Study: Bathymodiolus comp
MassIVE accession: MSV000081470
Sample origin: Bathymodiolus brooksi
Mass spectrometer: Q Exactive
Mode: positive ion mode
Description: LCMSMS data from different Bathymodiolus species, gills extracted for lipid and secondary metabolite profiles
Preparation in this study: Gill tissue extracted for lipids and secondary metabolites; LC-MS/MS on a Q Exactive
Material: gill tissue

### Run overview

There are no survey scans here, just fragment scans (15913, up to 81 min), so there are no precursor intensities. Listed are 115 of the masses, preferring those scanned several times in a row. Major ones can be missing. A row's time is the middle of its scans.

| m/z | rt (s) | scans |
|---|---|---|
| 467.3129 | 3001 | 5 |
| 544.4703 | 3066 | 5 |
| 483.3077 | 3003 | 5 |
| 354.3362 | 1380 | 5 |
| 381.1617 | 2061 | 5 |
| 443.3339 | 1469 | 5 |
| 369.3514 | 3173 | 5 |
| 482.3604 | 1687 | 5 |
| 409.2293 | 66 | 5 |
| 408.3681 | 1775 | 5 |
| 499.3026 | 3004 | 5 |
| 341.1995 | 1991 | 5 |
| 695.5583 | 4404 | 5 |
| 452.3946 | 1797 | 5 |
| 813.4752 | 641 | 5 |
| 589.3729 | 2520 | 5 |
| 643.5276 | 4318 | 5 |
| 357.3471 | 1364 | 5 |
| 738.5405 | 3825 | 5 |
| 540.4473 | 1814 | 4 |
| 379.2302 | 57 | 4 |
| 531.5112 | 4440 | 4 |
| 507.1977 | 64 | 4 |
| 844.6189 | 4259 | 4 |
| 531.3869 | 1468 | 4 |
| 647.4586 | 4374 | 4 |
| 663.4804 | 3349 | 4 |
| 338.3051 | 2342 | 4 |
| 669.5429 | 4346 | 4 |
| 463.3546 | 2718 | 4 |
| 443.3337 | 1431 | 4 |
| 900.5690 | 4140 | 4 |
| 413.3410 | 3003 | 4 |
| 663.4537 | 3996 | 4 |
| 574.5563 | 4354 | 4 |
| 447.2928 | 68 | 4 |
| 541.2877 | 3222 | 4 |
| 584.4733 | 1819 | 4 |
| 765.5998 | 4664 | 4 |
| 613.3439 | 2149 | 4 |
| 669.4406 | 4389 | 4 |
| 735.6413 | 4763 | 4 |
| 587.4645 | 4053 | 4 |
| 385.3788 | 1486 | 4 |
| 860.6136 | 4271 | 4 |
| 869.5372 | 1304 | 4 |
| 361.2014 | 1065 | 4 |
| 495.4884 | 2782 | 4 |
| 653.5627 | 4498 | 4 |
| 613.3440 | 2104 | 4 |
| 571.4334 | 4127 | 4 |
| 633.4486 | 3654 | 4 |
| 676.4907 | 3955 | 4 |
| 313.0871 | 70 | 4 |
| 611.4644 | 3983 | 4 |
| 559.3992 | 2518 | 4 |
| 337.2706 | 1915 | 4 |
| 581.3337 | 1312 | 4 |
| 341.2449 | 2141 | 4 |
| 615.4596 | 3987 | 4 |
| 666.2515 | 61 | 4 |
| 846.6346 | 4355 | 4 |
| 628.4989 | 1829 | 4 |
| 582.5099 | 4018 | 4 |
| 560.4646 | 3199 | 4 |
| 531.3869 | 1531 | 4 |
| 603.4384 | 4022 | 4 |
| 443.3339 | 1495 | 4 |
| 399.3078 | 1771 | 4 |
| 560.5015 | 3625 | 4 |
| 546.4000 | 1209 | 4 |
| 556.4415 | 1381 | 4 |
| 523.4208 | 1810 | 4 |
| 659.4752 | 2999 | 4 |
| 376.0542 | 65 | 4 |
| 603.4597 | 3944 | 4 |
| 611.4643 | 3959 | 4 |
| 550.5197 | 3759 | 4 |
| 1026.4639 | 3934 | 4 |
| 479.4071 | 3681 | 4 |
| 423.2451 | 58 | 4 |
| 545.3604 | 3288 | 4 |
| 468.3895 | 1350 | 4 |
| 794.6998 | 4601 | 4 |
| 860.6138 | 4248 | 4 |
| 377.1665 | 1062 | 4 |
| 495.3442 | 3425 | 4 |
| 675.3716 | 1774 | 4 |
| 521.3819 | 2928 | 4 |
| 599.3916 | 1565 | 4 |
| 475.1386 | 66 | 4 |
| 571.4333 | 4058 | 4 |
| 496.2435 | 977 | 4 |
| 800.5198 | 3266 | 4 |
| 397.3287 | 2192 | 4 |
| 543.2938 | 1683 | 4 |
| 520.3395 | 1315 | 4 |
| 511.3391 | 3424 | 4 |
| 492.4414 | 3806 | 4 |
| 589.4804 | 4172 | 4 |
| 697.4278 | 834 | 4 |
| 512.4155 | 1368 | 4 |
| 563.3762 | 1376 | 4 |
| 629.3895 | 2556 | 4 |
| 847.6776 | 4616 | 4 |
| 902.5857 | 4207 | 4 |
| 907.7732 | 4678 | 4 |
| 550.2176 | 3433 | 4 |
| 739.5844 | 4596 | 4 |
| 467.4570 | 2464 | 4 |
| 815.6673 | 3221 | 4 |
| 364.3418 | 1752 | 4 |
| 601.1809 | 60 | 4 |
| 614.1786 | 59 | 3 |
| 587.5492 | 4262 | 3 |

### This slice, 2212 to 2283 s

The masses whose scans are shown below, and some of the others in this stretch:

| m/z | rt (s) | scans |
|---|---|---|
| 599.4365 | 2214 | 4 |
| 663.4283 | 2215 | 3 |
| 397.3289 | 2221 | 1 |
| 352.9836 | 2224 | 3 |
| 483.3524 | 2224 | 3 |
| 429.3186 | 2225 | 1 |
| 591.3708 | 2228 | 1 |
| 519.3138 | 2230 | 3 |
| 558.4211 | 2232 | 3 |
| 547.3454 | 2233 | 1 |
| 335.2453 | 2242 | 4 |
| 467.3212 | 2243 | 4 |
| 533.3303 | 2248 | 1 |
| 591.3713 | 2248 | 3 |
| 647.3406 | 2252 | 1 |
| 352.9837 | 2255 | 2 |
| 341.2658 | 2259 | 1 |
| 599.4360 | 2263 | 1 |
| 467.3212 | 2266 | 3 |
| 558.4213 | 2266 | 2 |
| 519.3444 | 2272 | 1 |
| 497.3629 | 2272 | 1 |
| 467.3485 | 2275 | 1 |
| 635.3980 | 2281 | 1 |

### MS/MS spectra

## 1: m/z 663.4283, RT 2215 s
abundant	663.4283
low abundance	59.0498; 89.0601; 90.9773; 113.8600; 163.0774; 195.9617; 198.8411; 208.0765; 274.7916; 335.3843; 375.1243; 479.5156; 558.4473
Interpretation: Small ions: 89.0601 C4H9O2+, 59.0498 C3H7O+. Commonly read as 89.0601 (polyethylene glycol unit), though other structures fit.

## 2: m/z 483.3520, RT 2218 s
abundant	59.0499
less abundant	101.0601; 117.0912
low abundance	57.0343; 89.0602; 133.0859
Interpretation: [M+H]+ of C24H50O9; probably PPG (8), CC(O)COC(C)COC(C)COC(C)COC(C)COC(C)COC(C)COC(C)CO or a near isomer. Confidence 0.89.
Peaks:
- 57.0343 C3H5O+
- 59.0499 C3H7O+
- 89.0602 C4H9O2+
- 101.0601 C5H9O2+
- 117.0912 C6H13O2+
- 133.0859 C6H13O3+
Structure candidates for C24H50O9 [M+H]+, most likely first:
- PPG (8), CC(O)COC(C)COC(C)COC(C)COC(C)COC(C)COC(C)COC(C)CO: 0.22
- CC(O)COC(C)COC(C)COC(C)COCC(C)OCC(C)OCC(C)OCC(C)O: 0.12
- not listed: 0.66

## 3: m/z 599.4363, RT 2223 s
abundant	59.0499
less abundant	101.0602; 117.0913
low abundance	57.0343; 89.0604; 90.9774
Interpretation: [M+H]+ of C30H62O11; a weak lead is CC(O)COC(C)COC(C)COC(C)COC(C)COCC(C)OCC(C)OCC(C)OCC(C)OCC(C)O or something close to it. Confidence 0.52. Likely class: Organooxygen compounds.
Peaks:
- 57.0343 C3H5O+
- 59.0499 C3H7O+
- 89.0604 C4H9O2+
- 101.0602 C5H9O2+
- 117.0913 C6H13O2+

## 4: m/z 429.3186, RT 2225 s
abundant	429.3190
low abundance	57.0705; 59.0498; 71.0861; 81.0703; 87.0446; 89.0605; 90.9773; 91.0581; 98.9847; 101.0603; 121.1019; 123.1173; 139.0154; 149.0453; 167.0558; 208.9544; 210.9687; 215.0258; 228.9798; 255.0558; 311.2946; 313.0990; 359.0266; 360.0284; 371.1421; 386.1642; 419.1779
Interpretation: Small ions: 149.0453 C5H9O5+, 123.1173 C9H15+, 121.1019 C9H13+, 101.0603 C5H9O2+, 87.0446 C4H7O2+, 81.0703 C6H9+, 71.0861 C5H11+, 57.0705 C4H9+.

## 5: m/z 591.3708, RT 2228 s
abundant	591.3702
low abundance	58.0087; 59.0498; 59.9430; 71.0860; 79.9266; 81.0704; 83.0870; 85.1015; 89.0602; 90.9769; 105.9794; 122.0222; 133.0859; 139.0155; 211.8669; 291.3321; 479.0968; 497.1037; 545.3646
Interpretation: Small ions: 133.0859 C6H13O3+, 89.0602 C4H9O2+, 85.1015 C6H13+, 81.0704 C6H9+, 71.0860 C5H11+, 59.0498 C3H7O+. Commonly read as 133.0859 (polyethylene glycol unit), 89.0602 (polyethylene glycol unit), though other structures fit.

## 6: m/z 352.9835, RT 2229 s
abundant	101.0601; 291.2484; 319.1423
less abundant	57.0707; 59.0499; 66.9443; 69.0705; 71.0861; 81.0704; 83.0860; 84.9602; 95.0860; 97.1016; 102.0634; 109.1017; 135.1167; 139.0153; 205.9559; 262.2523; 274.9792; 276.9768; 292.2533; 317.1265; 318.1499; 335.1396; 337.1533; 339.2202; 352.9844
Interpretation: Small ions: 109.1017 C8H13+, 101.0601 C5H9O2+, 97.1016 C7H13+, 95.0860 C7H11+, 83.0860 C6H11+, 81.0704 C6H9+, 71.0861 C5H11+, 69.0705 C5H9+.

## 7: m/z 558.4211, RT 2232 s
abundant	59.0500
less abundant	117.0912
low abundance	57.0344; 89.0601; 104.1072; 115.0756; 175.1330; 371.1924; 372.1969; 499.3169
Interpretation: [M+NH4]+ of C27H56O10; best candidate, uncertain: PPG (9), CC(O)COC(C)COC(C)COC(C)COC(C)COC(C)COC(C)COC(C)COC(C)CO. Confidence 0.57. Likely class: Organooxygen compounds.
Peaks:
- 57.0344 C3H5O+
- 59.0500 C3H7O+
- 89.0601 C4H9O2+
- 115.0756 C6H11O2+
- 117.0912 C6H13O2+
- 175.1330 C9H19O3+
Structure candidates for C27H56O10 [M+NH4]+, most likely first:
- PPG (9), CC(O)COC(C)COC(C)COC(C)COC(C)COC(C)COC(C)COC(C)COC(C)CO: 0.57
- not listed: 0.43

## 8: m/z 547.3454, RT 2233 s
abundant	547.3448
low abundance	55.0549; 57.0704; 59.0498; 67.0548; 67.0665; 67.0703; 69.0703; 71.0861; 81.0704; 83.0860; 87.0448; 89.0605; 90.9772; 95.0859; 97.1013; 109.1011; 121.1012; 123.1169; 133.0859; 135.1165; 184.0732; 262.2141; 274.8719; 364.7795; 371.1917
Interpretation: Likely formula C26H52O10 ([M+Na]+, ion C26H52NaO10+). This ion alone may not settle the call. Confidence 0.84.
Peaks:
- 55.0549 C4H7+
- 57.0704 C4H9+
- 59.0498 C3H7O+
- 67.0548 C5H7+
- 69.0703 C5H9+
- 71.0861 C5H11+
- 81.0704 C6H9+
- 83.0860 C6H11+
- 87.0448 C4H7O2+
- 89.0605 C4H9O2+
- 95.0859 C7H11+
- 97.1013 C7H13+
- 109.1011 C8H13+
- 121.1012 C9H13+
- 123.1169 C9H15+
- 133.0859 C6H13O3+
- 135.1165 C10H15+
- 371.1917 C15H31O10+
- 547.3448 C26H52NaO10+ precursor

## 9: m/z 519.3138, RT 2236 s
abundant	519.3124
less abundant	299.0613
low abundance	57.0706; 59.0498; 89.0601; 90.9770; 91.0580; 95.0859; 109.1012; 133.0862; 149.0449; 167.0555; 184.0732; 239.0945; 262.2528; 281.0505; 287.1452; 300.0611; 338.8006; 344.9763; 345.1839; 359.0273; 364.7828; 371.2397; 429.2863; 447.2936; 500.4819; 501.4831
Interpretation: Small ions: 149.0449 C5H9O5+, 133.0862 C6H13O3+, 109.1012 C8H13+, 95.0859 C7H11+, 89.0601 C4H9O2+, 59.0498 C3H7O+. Commonly read as 89.0601 (polyethylene glycol unit), though other structures fit.

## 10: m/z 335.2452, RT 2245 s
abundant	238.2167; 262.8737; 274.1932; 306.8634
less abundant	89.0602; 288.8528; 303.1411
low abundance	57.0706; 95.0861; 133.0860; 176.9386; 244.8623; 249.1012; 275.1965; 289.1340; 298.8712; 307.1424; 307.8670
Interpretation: Small ions: 133.0860 C6H13O3+, 89.0602 C4H9O2+.

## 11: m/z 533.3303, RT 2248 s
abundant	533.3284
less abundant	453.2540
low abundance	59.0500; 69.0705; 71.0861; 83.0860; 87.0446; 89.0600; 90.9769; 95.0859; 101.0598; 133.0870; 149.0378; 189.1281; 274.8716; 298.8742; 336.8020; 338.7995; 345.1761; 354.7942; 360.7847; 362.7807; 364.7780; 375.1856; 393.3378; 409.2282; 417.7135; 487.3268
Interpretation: Mass differences fit CH2O2 to 487.3268. Small ions: 101.0598 C5H9O2+, 95.0859 C7H11+, 89.0600 C4H9O2+, 87.0446 C4H7O2+, 83.0860 C6H11+, 71.0861 C5H11+, 69.0705 C5H9+. Commonly read as 89.0600 (polyethylene glycol unit), though other structures fit.

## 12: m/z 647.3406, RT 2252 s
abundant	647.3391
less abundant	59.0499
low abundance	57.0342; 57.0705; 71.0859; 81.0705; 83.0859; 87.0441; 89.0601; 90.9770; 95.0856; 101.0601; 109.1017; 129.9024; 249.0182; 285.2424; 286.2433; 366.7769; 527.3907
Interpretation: Small ions: 109.1017 C8H13+, 101.0601 C5H9O2+, 95.0856 C7H11+, 89.0601 C4H9O2+, 87.0441 C4H7O2+, 83.0859 C6H11+, 81.0705 C6H9+, 71.0859 C5H11+, 57.0705 C4H9+. Commonly read as 89.0601 (polyethylene glycol unit), though other structures fit.

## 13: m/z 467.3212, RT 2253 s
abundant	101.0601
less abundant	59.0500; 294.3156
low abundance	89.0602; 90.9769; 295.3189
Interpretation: Likely formula C23H46O9 ([M+H]+, ion C23H47O9+). Confidence 0.83.
Peaks:
- 59.0500 C3H7O+
- 89.0602 C4H9O2+
- 101.0601 C5H9O2+
Structure candidates for C23H46O9 [M+H]+, most likely first:
- CC(=O)OC(C)COC(C)COC(C)COC(C)COC(C)COC(C)COC(C)CO (in silico): 0.07
- CC(=O)OCC(C)OCC(C)OCC(C)OCC(C)OCC(C)OCC(C)OCC(C)O (in silico): 0.03
- not listed: 0.90

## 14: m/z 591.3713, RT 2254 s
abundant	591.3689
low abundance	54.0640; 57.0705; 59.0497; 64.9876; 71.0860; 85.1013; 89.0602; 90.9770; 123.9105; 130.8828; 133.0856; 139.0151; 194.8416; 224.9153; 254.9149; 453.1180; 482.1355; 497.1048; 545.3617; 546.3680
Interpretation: Small ions: 89.0602 C4H9O2+, 85.1013 C6H13+, 71.0860 C5H11+, 59.0497 C3H7O+, 57.0705 C4H9+. Commonly read as 89.0602 (polyethylene glycol unit), though other structures fit.

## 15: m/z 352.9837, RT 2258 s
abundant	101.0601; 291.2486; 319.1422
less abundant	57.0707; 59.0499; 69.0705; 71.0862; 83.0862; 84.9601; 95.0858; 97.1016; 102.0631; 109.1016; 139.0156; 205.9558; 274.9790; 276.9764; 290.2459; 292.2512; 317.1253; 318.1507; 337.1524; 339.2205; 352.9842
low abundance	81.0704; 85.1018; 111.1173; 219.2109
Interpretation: Small ions: 111.1173 C8H15+, 109.1016 C8H13+, 101.0601 C5H9O2+, 97.1016 C7H13+, 95.0858 C7H11+, 85.1018 C6H13+, 83.0862 C6H11+, 81.0704 C6H9+, 71.0862 C5H11+, 69.0705 C5H9+.

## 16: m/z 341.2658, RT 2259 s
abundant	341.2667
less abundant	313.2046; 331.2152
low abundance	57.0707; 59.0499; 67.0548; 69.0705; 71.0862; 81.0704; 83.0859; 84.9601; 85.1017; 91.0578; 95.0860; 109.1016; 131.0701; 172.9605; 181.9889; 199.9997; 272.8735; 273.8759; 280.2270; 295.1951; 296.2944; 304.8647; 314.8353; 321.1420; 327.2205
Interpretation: Small ions: 109.1016 C8H13+, 95.0860 C7H11+, 85.1017 C6H13+, 83.0859 C6H11+, 81.0704 C6H9+, 71.0862 C5H11+, 69.0705 C5H9+, 67.0548 C5H7+.

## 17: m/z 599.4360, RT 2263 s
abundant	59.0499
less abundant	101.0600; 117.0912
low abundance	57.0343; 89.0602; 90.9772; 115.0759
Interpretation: [M+H]+ of C30H62O11; a weak lead is CC(O)COC(C)COC(C)COC(C)COC(C)COCC(C)OCC(C)OCC(C)OCC(C)OCC(C)O or something close to it. Confidence 0.52.
Peaks:
- 57.0343 C3H5O+
- 59.0499 C3H7O+
- 89.0602 C4H9O2+
- 101.0600 C5H9O2+
- 115.0759 C6H11O2+
- 117.0912 C6H13O2+

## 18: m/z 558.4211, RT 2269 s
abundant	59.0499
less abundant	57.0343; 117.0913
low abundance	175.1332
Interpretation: [M+NH4]+ of C27H56O10; best candidate, uncertain: PPG (9), CC(O)COC(C)COC(C)COC(C)COC(C)COC(C)COC(C)COC(C)COC(C)CO. Confidence 0.58. Likely class: Organooxygen compounds.
Peaks:
- 57.0343 C3H5O+
- 59.0499 C3H7O+
- 117.0913 C6H13O2+
- 175.1332 C9H19O3+
Structure candidates for C27H56O10 [M+NH4]+, most likely first:
- PPG (9), CC(O)COC(C)COC(C)COC(C)COC(C)COC(C)COC(C)COC(C)COC(C)CO: 0.58
- not listed: 0.42

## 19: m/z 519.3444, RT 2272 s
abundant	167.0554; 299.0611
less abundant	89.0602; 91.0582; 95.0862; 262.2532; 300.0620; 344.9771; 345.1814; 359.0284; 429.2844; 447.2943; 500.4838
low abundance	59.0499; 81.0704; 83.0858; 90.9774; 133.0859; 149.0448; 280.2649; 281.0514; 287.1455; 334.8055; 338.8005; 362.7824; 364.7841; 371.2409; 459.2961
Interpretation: Reads as siloxane background ion. Confidence 0.95.

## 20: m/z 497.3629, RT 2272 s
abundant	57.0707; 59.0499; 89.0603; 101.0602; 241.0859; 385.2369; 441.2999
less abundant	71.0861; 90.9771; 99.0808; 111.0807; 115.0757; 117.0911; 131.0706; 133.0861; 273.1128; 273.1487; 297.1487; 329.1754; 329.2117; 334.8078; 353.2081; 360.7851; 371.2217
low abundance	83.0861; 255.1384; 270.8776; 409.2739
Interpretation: Small ions: 133.0861 C6H13O3+, 131.0706 C6H11O3+, 117.0911 C6H13O2+, 115.0757 C6H11O2+, 111.0807 C7H11O+, 101.0602 C5H9O2+, 99.0808 C6H11O+, 89.0603 C4H9O2+, 83.0861 C6H11+, 71.0861 C5H11+. Commonly read as 133.0861 (polyethylene glycol unit), 89.0603 (polyethylene glycol unit), though other structures fit.

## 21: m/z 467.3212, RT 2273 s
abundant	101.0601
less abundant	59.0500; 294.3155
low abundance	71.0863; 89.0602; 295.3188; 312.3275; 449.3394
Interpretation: Likely formula C23H46O9 ([M+H]+, ion C23H47O9+). Confidence 0.82.
Peaks:
- 59.0500 C3H7O+
- 71.0863 C5H11+
- 89.0602 C4H9O2+
- 101.0601 C5H9O2+
Structure candidates for C23H46O9 [M+H]+, most likely first:
- CC(=O)OC(C)COC(C)COC(C)COC(C)COC(C)COC(C)COC(C)CO (in silico): 0.07
- CC(=O)OCC(C)OCC(C)OCC(C)OCC(C)OCC(C)OCC(C)OCC(C)O (in silico): 0.03
- not listed: 0.90

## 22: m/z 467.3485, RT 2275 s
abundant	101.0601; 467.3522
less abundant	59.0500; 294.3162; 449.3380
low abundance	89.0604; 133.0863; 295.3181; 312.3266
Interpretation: Candidate ion formulas, none certain: C26H47N2O5+, score 0.89. If right, neutral C26H46N2O5, [M+H]+. Assuming C26H47N2O5+: assigned product ions: 449.3380 C26H45N2O4+, 312.3266 C20H42NO+, 294.3162 C20H40N+, 101.0601 C5H9O2+, 59.0500 C3H7O+.

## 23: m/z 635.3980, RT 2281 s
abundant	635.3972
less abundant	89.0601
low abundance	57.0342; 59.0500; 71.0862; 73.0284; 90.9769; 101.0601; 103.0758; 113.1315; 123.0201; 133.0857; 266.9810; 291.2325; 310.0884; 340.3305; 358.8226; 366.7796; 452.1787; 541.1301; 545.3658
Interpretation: Small ions: 103.0758 C5H11O2+, 101.0601 C5H9O2+, 89.0601 C4H9O2+, 73.0284 C3H5O2+, 71.0862 C5H11+. Commonly read as 89.0601 (polyethylene glycol unit), though other structures fit.

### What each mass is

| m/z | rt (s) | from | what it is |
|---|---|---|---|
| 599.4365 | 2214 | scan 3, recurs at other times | tentatively CC(O)COC(C)COC(C)COC(C)COC(C)COCC(C)OCC(C)OCC(C)OCC(C)OCC(C)O or an isomer, C30H62O11 [M+H]+, usually a lab contaminant (perhaps background, or a peak's tail) |
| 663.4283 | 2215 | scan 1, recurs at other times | unknown (perhaps background, or a peak's tail) |
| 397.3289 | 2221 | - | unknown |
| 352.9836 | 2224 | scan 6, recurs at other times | unknown (perhaps background, or a peak's tail) |
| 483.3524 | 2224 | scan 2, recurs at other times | likely PPG (8) or an isomer, C24H50O9 [M+H]+, usually a lab contaminant (perhaps background, or a peak's tail) |
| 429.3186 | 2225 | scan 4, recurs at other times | unknown (perhaps background, or a peak's tail) |
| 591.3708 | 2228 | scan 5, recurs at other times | unknown (perhaps background, or a peak's tail) |
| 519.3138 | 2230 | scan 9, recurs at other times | unknown (perhaps background, or a peak's tail) |
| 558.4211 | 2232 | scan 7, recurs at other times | tentatively PPG (9), C27H56O10 [M+NH4]+, usually a lab contaminant (perhaps background, or a peak's tail) |
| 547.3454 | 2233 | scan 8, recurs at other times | probably C26H52O10 [M+Na]+ (perhaps background, or a peak's tail) |
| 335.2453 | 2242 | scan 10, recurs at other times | unknown (perhaps background, or a peak's tail) |
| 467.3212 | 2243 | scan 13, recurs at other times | probably C23H46O9 [M+H]+ (perhaps background, or a peak's tail) |
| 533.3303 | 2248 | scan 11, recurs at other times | unknown (perhaps background, or a peak's tail) |
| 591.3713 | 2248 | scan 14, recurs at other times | unknown (perhaps background, or a peak's tail) |
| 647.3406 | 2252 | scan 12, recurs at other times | unknown (perhaps background, or a peak's tail) |
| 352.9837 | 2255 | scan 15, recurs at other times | unknown (perhaps background, or a peak's tail) |
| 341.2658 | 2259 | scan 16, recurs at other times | unknown (perhaps background, or a peak's tail) |
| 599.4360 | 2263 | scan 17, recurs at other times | tentatively CC(O)COC(C)COC(C)COC(C)COC(C)COCC(C)OCC(C)OCC(C)OCC(C)OCC(C)O or an isomer, C30H62O11 [M+H]+, usually a lab contaminant (perhaps background, or a peak's tail) |
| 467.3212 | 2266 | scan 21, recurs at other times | probably C23H46O9 [M+H]+ (perhaps background, or a peak's tail) |
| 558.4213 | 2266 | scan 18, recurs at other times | tentatively PPG (9), C27H56O10 [M+NH4]+, usually a lab contaminant (perhaps background, or a peak's tail) |
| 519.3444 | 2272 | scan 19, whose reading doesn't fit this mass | unknown |
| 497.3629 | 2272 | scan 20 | unknown |
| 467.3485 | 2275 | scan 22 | unknown |
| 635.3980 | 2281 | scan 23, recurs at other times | unknown (perhaps background, or a peak's tail) |